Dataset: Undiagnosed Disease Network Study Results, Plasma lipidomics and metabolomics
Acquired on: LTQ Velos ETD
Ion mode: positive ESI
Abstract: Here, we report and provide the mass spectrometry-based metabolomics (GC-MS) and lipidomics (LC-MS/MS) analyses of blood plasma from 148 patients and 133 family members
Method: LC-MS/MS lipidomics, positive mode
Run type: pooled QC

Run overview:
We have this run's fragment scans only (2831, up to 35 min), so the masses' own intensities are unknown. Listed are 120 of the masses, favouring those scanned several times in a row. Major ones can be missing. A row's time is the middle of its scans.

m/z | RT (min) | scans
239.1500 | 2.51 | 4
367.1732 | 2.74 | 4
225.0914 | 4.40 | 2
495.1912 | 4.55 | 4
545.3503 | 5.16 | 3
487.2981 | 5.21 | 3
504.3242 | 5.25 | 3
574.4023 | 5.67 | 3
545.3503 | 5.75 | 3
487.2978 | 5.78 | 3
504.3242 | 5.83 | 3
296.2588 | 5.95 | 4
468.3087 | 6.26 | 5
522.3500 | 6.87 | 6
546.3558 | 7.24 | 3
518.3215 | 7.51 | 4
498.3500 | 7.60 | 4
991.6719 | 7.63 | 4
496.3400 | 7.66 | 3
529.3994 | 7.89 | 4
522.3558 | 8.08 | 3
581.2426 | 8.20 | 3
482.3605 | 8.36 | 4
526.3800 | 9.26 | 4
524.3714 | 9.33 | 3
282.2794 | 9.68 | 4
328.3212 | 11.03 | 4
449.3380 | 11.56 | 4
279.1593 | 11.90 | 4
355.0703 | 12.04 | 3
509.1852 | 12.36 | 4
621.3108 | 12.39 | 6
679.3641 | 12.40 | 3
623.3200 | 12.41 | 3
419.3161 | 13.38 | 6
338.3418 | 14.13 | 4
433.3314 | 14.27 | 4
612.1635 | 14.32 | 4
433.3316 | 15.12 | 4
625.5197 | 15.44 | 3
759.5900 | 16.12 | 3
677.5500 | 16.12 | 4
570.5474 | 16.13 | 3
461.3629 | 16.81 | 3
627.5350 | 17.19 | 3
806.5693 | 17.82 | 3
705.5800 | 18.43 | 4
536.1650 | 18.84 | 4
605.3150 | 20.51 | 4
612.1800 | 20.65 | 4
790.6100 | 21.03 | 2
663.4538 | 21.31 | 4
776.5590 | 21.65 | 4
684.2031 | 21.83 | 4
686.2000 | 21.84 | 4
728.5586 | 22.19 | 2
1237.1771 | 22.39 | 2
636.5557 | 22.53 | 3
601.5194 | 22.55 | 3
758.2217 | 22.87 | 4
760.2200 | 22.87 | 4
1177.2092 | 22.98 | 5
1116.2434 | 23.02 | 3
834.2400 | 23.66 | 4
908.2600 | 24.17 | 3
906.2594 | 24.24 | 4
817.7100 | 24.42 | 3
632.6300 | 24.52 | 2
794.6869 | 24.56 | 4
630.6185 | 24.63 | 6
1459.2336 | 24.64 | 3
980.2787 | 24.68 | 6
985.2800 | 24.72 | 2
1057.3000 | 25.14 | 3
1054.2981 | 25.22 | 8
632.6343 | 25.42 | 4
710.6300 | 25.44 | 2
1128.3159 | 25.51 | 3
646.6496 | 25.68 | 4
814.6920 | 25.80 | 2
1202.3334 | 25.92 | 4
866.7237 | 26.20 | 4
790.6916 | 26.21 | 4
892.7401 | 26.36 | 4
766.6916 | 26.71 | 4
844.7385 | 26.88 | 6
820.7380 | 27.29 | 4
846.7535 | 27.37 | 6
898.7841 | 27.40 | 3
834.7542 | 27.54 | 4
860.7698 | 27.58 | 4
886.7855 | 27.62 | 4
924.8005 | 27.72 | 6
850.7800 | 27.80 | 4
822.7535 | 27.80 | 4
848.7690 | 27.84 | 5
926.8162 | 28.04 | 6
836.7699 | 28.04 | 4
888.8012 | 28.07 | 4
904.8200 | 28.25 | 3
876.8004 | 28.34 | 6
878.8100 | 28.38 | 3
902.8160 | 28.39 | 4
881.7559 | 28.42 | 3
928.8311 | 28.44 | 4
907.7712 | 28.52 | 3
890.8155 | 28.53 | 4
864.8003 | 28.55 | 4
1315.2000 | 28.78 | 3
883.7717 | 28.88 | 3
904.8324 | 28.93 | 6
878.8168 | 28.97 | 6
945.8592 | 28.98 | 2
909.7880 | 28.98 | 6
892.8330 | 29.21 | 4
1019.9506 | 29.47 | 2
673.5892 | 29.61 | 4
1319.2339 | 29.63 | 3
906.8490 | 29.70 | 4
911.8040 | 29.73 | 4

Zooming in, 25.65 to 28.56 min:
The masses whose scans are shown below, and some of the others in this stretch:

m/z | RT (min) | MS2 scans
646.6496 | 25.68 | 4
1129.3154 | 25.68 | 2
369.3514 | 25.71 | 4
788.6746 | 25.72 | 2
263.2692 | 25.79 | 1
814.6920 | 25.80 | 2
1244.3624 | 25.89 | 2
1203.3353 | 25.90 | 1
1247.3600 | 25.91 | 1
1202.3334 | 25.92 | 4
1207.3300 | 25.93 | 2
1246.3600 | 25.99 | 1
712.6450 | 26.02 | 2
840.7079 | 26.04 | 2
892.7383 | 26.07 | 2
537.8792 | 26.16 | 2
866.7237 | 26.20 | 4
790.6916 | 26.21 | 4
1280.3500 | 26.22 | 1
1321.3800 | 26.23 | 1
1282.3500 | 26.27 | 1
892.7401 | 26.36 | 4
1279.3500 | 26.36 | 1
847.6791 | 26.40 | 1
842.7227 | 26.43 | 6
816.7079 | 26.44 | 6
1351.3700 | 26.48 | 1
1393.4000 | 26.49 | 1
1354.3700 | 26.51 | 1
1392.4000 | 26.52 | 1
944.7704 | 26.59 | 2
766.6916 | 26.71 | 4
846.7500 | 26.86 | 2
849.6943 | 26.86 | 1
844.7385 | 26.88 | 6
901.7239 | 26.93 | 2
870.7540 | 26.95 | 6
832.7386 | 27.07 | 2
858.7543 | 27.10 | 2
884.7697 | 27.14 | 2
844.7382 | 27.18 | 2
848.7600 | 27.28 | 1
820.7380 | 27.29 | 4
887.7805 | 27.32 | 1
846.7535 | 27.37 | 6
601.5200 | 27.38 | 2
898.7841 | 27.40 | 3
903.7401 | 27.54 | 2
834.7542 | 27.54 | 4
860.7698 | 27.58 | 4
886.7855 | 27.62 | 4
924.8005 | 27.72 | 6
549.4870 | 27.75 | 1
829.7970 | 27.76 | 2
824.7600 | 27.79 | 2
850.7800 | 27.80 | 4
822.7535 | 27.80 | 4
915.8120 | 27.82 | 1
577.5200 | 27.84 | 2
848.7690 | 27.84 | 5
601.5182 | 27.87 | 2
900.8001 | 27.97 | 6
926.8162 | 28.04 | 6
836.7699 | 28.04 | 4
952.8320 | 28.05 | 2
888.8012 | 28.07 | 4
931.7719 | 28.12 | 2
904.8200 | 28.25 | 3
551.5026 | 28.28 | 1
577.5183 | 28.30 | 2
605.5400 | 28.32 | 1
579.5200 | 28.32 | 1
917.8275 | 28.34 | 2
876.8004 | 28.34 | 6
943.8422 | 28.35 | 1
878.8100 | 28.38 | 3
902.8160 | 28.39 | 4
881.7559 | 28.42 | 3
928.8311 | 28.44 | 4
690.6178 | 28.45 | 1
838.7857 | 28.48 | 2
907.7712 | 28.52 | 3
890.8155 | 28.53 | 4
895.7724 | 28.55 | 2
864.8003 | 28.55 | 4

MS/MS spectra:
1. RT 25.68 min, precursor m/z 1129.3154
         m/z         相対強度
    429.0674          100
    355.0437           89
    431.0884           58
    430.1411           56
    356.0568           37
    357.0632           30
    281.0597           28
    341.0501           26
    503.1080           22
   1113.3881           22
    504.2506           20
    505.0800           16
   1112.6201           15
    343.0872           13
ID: Likely siloxane background ion. This scan alone may not settle the call.

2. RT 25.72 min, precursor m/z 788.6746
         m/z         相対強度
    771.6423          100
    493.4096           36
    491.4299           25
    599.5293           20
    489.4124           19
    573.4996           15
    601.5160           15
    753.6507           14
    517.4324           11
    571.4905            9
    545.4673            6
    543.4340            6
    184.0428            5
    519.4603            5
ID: Tentative composition C49H90NO6+.

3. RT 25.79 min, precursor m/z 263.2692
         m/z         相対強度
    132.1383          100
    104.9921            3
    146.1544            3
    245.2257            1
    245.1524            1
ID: Tentative composition C14H35N2O2+.
Peaks:
132.1383 C7H18NO+

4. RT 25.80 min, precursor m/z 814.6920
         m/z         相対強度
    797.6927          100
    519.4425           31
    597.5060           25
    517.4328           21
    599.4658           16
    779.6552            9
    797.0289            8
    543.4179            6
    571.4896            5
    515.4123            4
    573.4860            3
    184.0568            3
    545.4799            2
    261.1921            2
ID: The ion is C51H92NO6+. Likely class: Glycerolipids.
Peaks:
519.4425 C33H59O4+
599.4658 C38H63O5+
779.6552 C51H87O5+ (H2O + NH3 lost)
797.6927 C51H91NO5+•

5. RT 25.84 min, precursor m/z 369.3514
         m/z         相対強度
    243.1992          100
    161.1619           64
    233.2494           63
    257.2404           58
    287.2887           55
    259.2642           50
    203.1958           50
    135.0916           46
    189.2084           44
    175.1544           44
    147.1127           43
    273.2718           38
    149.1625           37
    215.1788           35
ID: Tentative composition C27H45+. Some main peaks are unassigned, so the spectrum may be mixed.

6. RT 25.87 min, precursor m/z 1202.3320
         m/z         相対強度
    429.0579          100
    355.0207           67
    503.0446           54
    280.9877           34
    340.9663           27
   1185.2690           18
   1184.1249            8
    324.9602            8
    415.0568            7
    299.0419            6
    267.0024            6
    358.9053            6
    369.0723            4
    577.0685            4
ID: Likely siloxane background ion. This scan alone may not settle the call.

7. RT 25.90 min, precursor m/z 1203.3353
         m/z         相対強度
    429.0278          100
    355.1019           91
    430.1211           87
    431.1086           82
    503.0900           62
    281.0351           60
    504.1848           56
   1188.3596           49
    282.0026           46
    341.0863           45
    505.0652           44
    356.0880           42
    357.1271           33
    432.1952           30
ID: Likely siloxane background ion. This scan alone may not settle the call.

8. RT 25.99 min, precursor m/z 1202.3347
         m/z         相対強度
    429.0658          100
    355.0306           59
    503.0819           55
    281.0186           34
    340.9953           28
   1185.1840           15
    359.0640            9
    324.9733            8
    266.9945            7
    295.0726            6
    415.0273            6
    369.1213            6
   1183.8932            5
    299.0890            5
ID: Likely siloxane background ion. This scan alone may not settle the call.

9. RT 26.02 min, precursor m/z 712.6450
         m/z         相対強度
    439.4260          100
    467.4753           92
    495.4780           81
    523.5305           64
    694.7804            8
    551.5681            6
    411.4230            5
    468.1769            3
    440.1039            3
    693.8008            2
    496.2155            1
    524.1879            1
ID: Tentative composition C43H86NO6+.

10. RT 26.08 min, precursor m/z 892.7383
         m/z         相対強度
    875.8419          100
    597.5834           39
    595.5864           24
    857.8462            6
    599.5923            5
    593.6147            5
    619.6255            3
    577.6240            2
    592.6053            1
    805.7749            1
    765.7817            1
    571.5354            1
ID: Tentative composition C57H98NO6+. This scan alone may not settle the call. Some main peaks are unassigned, so the spectrum may be mixed.

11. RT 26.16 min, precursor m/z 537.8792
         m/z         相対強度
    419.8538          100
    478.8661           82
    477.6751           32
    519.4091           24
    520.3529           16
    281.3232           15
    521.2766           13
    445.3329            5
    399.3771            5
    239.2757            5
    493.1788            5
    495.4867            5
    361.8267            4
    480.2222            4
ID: Likely inorganic or metal-containing ion. This scan alone may not settle the call.

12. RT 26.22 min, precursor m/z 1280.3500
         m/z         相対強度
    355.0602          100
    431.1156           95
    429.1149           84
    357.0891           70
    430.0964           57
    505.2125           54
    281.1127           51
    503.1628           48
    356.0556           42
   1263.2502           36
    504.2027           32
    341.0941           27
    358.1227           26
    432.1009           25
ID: Likely siloxane background ion. This scan alone may not settle the call.

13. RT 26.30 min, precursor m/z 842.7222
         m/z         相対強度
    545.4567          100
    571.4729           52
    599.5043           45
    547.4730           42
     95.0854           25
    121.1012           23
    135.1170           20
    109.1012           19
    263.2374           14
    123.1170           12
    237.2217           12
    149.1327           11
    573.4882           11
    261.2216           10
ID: Lipid: TG 50:5 (C53H92O6, [M+NH4]+).
Peaks:
95.0854 C7H11+
109.1012 C8H13+
121.1012 C9H13+
123.1170 C9H15+
135.1170 C10H15+
149.1327 C11H17+
237.2217 C16H29O+
261.2216 C18H29O+
263.2374 C18H31O+
545.4567 C35H61O4+
547.4730 C35H63O4+
571.4729 C37H63O4+
573.4882 C37H65O4+
599.5043 C39H67O4+

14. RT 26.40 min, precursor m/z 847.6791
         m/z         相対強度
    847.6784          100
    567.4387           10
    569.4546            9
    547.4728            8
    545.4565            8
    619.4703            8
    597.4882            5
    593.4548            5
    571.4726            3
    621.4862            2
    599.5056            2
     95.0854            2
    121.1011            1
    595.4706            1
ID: Comes out with scan 13, and together they fit one molecule, C53H92O6, as [M+NH4]+ there and [M+Na]+ here. The ion is then C53H92NaO6+.
Peaks:
95.0854 C7H11+
121.1011 C9H13+
547.4728 C35H63O4+
599.5056 C39H67O4+
619.4703 C39H64NaO4+
847.6784 precursor

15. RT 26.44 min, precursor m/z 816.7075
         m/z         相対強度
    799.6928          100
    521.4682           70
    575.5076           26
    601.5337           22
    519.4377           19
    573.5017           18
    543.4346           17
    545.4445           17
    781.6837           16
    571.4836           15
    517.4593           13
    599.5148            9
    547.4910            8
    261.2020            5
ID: The ion is C51H94NO6+.

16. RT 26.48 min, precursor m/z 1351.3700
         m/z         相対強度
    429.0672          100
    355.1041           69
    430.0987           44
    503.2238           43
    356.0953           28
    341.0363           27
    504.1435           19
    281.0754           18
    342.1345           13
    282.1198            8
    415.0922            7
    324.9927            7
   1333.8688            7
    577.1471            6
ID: Likely siloxane background ion. This scan alone may not settle the call.

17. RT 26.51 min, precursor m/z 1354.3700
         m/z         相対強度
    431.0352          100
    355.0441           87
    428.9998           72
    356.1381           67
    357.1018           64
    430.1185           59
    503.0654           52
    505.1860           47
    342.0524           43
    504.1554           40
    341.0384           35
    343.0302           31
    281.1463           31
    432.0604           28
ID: Likely siloxane background ion. This scan alone may not settle the call.

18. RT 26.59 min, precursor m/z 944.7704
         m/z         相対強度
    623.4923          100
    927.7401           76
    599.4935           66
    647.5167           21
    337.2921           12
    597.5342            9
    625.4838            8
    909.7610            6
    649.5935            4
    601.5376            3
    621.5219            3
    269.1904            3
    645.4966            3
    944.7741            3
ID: The ion is C61H102NO6+. Likely class: Glycerolipids.
Peaks:
599.4935 C38H65NO4+•
623.4923 C40H65NO4+•
625.4838 C40H65O5+
649.5935 C45H77O2+
927.7401 C61H99O6+ (NH3 lost)
944.7741 precursor

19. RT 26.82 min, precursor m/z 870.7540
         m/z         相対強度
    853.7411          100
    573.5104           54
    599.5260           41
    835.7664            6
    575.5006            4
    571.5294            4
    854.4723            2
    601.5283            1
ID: Tentative composition C55H100NO6+. Some main peaks are unassigned, so the spectrum may be mixed.

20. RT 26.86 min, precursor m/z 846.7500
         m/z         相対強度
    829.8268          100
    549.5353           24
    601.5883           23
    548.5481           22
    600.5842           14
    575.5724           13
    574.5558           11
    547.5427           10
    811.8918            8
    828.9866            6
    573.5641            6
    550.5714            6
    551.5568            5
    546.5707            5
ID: Tentative composition C53H98NO6+. The selected precursor is its M+2 isotope peak.

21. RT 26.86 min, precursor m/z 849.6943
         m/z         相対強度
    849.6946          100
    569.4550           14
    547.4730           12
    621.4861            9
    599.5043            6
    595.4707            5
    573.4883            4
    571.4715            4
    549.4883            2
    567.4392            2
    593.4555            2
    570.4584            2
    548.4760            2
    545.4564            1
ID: Tentative composition C53H94NaO6+.
Peaks:
547.4730 C35H63O4+
549.4883 C35H65O4+
573.4883 C37H65O4+
593.4555 C37H62NaO4+
599.5043 C39H67O4+
621.4861 C39H66NaO4+
849.6946 precursor

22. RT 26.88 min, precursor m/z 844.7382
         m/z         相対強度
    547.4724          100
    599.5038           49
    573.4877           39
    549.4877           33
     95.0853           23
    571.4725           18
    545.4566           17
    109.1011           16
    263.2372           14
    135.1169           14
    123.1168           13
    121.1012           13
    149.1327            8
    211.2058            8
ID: triacylglycerol; TG 50:4; C53H94O6; [M+NH4]+.
Peaks:
95.0853 C7H11+
109.1011 C8H13+
121.1012 C9H13+
123.1168 C9H15+
135.1169 C10H15+
149.1327 C11H17+
211.2058 C14H27O+
263.2372 C18H31O+
545.4566 C35H61O4+
547.4724 C35H63O4+
549.4877 C35H65O4+
571.4725 C37H63O4+
573.4877 C37H65O4+
599.5038 C39H67O4+

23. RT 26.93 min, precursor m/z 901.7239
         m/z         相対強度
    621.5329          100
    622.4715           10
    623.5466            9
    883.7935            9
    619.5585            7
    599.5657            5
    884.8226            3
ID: The ion is C57H98NaO6+. This scan alone may not settle the call.

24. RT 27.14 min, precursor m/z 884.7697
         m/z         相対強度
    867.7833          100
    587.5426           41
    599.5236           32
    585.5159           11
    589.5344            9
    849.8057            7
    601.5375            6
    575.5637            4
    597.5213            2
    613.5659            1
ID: Tentative composition C56H102NO6+. This scan alone may not settle the call. Some main peaks are unassigned, so the spectrum may be mixed.

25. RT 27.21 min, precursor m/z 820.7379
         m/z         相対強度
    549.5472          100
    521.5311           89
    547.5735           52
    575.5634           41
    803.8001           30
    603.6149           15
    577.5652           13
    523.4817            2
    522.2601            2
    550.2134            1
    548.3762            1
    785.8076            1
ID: Tentative composition C51H98NO6+.
Peaks:
521.5311 C35H69O2+

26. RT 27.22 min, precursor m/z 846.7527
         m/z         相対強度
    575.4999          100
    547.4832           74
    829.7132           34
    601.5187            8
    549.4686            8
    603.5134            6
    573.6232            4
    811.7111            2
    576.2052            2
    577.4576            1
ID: Tentative composition C53H100NO6+.

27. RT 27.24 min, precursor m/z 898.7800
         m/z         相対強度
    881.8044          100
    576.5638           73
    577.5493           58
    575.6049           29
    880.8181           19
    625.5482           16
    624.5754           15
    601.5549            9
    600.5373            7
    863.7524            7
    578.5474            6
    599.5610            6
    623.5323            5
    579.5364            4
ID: Tentative composition C57H102NO6+. The selected precursor is its M+2 isotope peak.

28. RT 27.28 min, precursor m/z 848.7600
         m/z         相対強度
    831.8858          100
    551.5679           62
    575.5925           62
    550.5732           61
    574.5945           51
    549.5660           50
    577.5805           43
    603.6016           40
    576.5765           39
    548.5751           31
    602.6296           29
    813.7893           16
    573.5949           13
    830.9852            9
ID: Tentative composition C53H100NO6+. The selected precursor is its M+2 isotope peak.

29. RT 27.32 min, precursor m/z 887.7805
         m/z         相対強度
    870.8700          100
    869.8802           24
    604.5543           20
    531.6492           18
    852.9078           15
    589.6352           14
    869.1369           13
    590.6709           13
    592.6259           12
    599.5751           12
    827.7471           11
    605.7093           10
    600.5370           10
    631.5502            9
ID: The ion is C55H103N2O6+. This ion alone may not settle the call.

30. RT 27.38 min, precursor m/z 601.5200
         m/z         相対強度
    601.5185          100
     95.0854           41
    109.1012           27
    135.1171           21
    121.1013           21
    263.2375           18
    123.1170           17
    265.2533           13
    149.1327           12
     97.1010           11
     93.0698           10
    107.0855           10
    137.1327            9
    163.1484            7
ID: Likely formula C39H70O5 ([M+H-H2O]+, ion C39H69O4+).
Peaks:
93.0698 C7H9+
95.0854 C7H11+
97.1010 C7H13+
107.0855 C8H11+
109.1012 C8H13+
121.1013 C9H13+
123.1170 C9H15+
135.1171 C10H15+
137.1327 C10H17+
149.1327 C11H17+
163.1484 C12H19+
263.2375 C18H31O+
265.2533 C18H33O+
601.5185 precursor

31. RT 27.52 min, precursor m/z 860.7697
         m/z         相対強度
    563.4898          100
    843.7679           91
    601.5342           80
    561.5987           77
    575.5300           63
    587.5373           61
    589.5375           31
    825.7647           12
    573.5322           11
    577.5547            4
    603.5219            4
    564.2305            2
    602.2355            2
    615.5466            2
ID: Tentative composition C54H102NO6+.
Peaks:
561.5987 C39H77O+
563.4898 C35H65NO4+•
575.5300 C37H69NO3+•
577.5547 C38H73O3+
587.5373 C39H71O3+
843.7679 C54H101NO5+•

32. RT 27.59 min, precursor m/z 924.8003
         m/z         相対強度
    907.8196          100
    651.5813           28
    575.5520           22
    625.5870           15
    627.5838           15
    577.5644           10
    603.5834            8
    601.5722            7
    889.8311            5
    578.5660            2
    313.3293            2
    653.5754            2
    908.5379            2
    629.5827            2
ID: The ion is C59H106NO6+. This scan alone may not settle the call. Some main peaks are unassigned, so the spectrum may be mixed.

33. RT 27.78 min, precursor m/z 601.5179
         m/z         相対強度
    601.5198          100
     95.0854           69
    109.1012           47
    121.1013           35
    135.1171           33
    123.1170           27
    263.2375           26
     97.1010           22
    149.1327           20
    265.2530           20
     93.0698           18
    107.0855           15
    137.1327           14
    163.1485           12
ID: Likely formula C39H70O5 ([M+H-H2O]+, ion C39H69O4+).
Peaks:
93.0698 C7H9+
95.0854 C7H11+
97.1010 C7H13+
107.0855 C8H11+
109.1012 C8H13+
121.1013 C9H13+
123.1170 C9H15+
135.1171 C10H15+
137.1327 C10H17+
149.1327 C11H17+
163.1485 C12H19+
263.2375 C18H31O+
265.2530 C18H33O+
601.5198 precursor

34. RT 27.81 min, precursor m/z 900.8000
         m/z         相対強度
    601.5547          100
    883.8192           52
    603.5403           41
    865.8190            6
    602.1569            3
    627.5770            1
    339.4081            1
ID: Tentative composition C57H106NO6+.
Peaks:
601.5547 C40H73O3+

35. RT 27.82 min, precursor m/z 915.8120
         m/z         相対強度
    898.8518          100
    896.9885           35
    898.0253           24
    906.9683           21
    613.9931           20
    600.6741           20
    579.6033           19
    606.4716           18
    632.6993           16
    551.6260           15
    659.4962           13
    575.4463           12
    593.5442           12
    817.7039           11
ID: Tentative composition C57H107N2O6+. This ion alone may not settle the call.

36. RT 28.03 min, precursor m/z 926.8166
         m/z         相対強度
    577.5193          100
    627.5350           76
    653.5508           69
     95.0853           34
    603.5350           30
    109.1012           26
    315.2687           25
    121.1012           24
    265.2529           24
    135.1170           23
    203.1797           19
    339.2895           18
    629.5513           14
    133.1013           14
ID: triacylglycerol; TG 56:5; C59H104O6; [M+NH4]+.
Peaks:
95.0853 C7H11+
109.1012 C8H13+
121.1012 C9H13+
133.1013 C10H13+
135.1170 C10H15+
203.1797 C15H23+
265.2529 C18H33O+
315.2687 C22H35O+
339.2895 C21H39O3+
577.5193 C37H69O4+
603.5350 C39H71O4+
627.5350 C41H71O4+
629.5513 C41H73O4+
653.5508 C43H73O4+

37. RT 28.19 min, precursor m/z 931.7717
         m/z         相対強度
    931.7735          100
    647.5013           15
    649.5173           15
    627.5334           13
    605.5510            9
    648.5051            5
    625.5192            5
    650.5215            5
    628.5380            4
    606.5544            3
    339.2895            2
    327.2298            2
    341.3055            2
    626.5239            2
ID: Comes out with scan 36, and the two masses fit one molecule, C59H104O6, as [M+NH4]+ there and [M+Na]+ here. So this ion is probably C59H104NaO6+.
Peaks:
327.2298 C20H32NaO2+
339.2895 C21H39O3+
341.3055 C21H41O3+
647.5013 C41H68NaO4+
931.7735 precursor

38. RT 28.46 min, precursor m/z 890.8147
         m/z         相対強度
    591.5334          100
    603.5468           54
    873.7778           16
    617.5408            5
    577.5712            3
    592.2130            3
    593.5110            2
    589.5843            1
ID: Likely formula C56H104O6 ([M+NH4]+, ion C56H108NO6+). Likely class: Glycerolipids.
Peaks:
591.5334 C38H71O4+

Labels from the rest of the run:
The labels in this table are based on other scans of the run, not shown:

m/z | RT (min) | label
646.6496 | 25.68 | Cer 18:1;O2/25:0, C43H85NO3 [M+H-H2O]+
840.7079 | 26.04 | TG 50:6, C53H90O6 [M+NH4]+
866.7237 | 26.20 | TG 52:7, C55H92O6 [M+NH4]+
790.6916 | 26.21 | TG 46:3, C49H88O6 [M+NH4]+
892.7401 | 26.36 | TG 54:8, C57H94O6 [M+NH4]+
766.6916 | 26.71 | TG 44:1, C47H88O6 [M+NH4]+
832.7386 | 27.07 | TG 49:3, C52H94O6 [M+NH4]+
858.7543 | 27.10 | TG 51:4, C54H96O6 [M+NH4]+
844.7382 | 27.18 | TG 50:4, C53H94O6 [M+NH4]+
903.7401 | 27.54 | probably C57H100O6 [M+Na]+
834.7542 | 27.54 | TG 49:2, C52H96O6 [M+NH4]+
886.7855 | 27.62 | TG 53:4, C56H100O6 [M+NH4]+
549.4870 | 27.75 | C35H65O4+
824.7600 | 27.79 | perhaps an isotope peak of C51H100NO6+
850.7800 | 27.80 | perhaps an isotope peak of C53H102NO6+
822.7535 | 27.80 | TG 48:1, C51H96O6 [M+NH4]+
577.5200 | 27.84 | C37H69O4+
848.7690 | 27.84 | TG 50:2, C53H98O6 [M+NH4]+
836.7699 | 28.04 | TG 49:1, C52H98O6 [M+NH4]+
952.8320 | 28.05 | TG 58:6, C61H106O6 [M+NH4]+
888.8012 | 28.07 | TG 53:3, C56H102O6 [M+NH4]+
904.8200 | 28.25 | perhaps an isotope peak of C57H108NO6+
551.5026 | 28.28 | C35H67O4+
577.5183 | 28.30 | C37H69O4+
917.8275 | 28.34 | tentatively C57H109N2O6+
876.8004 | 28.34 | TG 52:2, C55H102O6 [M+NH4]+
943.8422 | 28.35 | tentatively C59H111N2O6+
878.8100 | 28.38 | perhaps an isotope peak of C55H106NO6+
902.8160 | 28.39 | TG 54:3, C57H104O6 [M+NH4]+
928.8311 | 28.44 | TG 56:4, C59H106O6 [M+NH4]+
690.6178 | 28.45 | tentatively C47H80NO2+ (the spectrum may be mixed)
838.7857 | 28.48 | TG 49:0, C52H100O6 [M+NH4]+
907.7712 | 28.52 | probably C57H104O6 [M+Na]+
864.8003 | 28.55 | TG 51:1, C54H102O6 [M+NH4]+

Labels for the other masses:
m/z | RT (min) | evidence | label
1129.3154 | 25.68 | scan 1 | probably a siloxane background ion
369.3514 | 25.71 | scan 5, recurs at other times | tentatively C27H45+ (the spectrum may be mixed) (perhaps background, or a peak's tail)
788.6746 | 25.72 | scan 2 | tentatively C49H90NO6+
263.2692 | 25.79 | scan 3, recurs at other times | tentatively C14H35N2O2+ (perhaps background, or a peak's tail)
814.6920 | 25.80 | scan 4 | C51H92NO6+
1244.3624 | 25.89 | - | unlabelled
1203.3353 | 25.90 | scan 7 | probably a siloxane background ion
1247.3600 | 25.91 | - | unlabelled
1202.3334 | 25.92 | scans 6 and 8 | probably a siloxane background ion
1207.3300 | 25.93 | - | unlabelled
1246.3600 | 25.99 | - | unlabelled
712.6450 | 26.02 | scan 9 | tentatively C43H86NO6+
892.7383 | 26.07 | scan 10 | tentatively C57H98NO6+ (the spectrum may be mixed)
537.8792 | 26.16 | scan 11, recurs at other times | probably an inorganic or metal-containing ion (perhaps background, or a peak's tail)
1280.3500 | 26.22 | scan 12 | probably a siloxane background ion
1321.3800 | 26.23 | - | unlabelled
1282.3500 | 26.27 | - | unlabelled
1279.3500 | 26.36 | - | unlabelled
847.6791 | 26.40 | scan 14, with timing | probably [M+Na]+ of the molecule that gives 842.7227 (TG 50:5)
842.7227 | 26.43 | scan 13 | TG 50:5, C53H92O6 [M+NH4]+
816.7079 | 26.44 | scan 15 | probably C51H94NO6+
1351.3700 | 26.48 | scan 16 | probably a siloxane background ion
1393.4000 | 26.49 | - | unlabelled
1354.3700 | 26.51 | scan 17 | probably a siloxane background ion
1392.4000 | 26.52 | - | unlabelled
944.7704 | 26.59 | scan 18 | C61H102NO6+
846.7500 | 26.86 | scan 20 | perhaps an isotope peak of C53H98NO6+
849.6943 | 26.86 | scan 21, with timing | probably [M+Na]+ of the molecule that gives 844.7385 (TG 50:4)
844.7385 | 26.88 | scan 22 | TG 50:4, C53H94O6 [M+NH4]+
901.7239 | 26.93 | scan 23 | probably C57H98NaO6+
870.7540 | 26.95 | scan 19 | tentatively C55H100NO6+ (the spectrum may be mixed)
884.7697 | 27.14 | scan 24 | tentatively C56H102NO6+ (the spectrum may be mixed)
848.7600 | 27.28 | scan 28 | perhaps an isotope peak of C53H100NO6+
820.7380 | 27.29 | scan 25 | tentatively C51H98NO6+
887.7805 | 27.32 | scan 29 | probably C55H103N2O6+
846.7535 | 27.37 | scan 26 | tentatively C53H100NO6+
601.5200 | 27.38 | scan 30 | probably C39H70O5 [M+H-H2O]+
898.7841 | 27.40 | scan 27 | perhaps an isotope peak of C57H102NO6+
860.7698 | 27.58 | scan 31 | tentatively C54H102NO6+
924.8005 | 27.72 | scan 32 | probably C59H106NO6+ (the spectrum may be mixed)
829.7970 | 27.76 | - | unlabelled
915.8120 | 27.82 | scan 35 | tentatively C57H107N2O6+
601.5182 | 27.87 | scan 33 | probably C39H70O5 [M+H-H2O]+
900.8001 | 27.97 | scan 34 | tentatively C57H106NO6+
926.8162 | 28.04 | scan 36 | TG 56:5, C59H104O6 [M+NH4]+
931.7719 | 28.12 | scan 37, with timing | probably [M+Na]+ of the molecule that gives 926.8162 (TG 56:5)
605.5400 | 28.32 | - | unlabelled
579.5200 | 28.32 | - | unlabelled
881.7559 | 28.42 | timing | probably [M+Na]+ of the molecule that gives 876.8004 (TG 52:2)
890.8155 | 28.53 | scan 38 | probably C56H104O6 [M+NH4]+
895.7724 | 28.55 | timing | probably [M+Na]+ of the molecule that gives 890.8155 (C56H104O6)

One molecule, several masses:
- At 26.43 min, 2 masses probably come from one molecule, TG 50:5 (C53H92O6): 842.7227 [M+NH4]+ and 847.6791 [M+Na]+.
- At 26.88 min, 2 masses probably come from one molecule, TG 50:4 (C53H94O6): 844.7385 [M+NH4]+ and 849.6943 [M+Na]+.
- At 28.04 min, 2 masses probably come from one molecule, TG 56:5 (C59H104O6): 926.8162 [M+NH4]+ and 931.7719 [M+Na]+.
- At 28.34 min, 2 masses probably come from one molecule, TG 52:2 (C55H102O6): 876.8004 [M+NH4]+ and 881.7559 [M+Na]+.
- At 28.53 min, 2 masses probably come from one molecule, C56H104O6: 890.8155 [M+NH4]+ and 895.7724 [M+Na]+.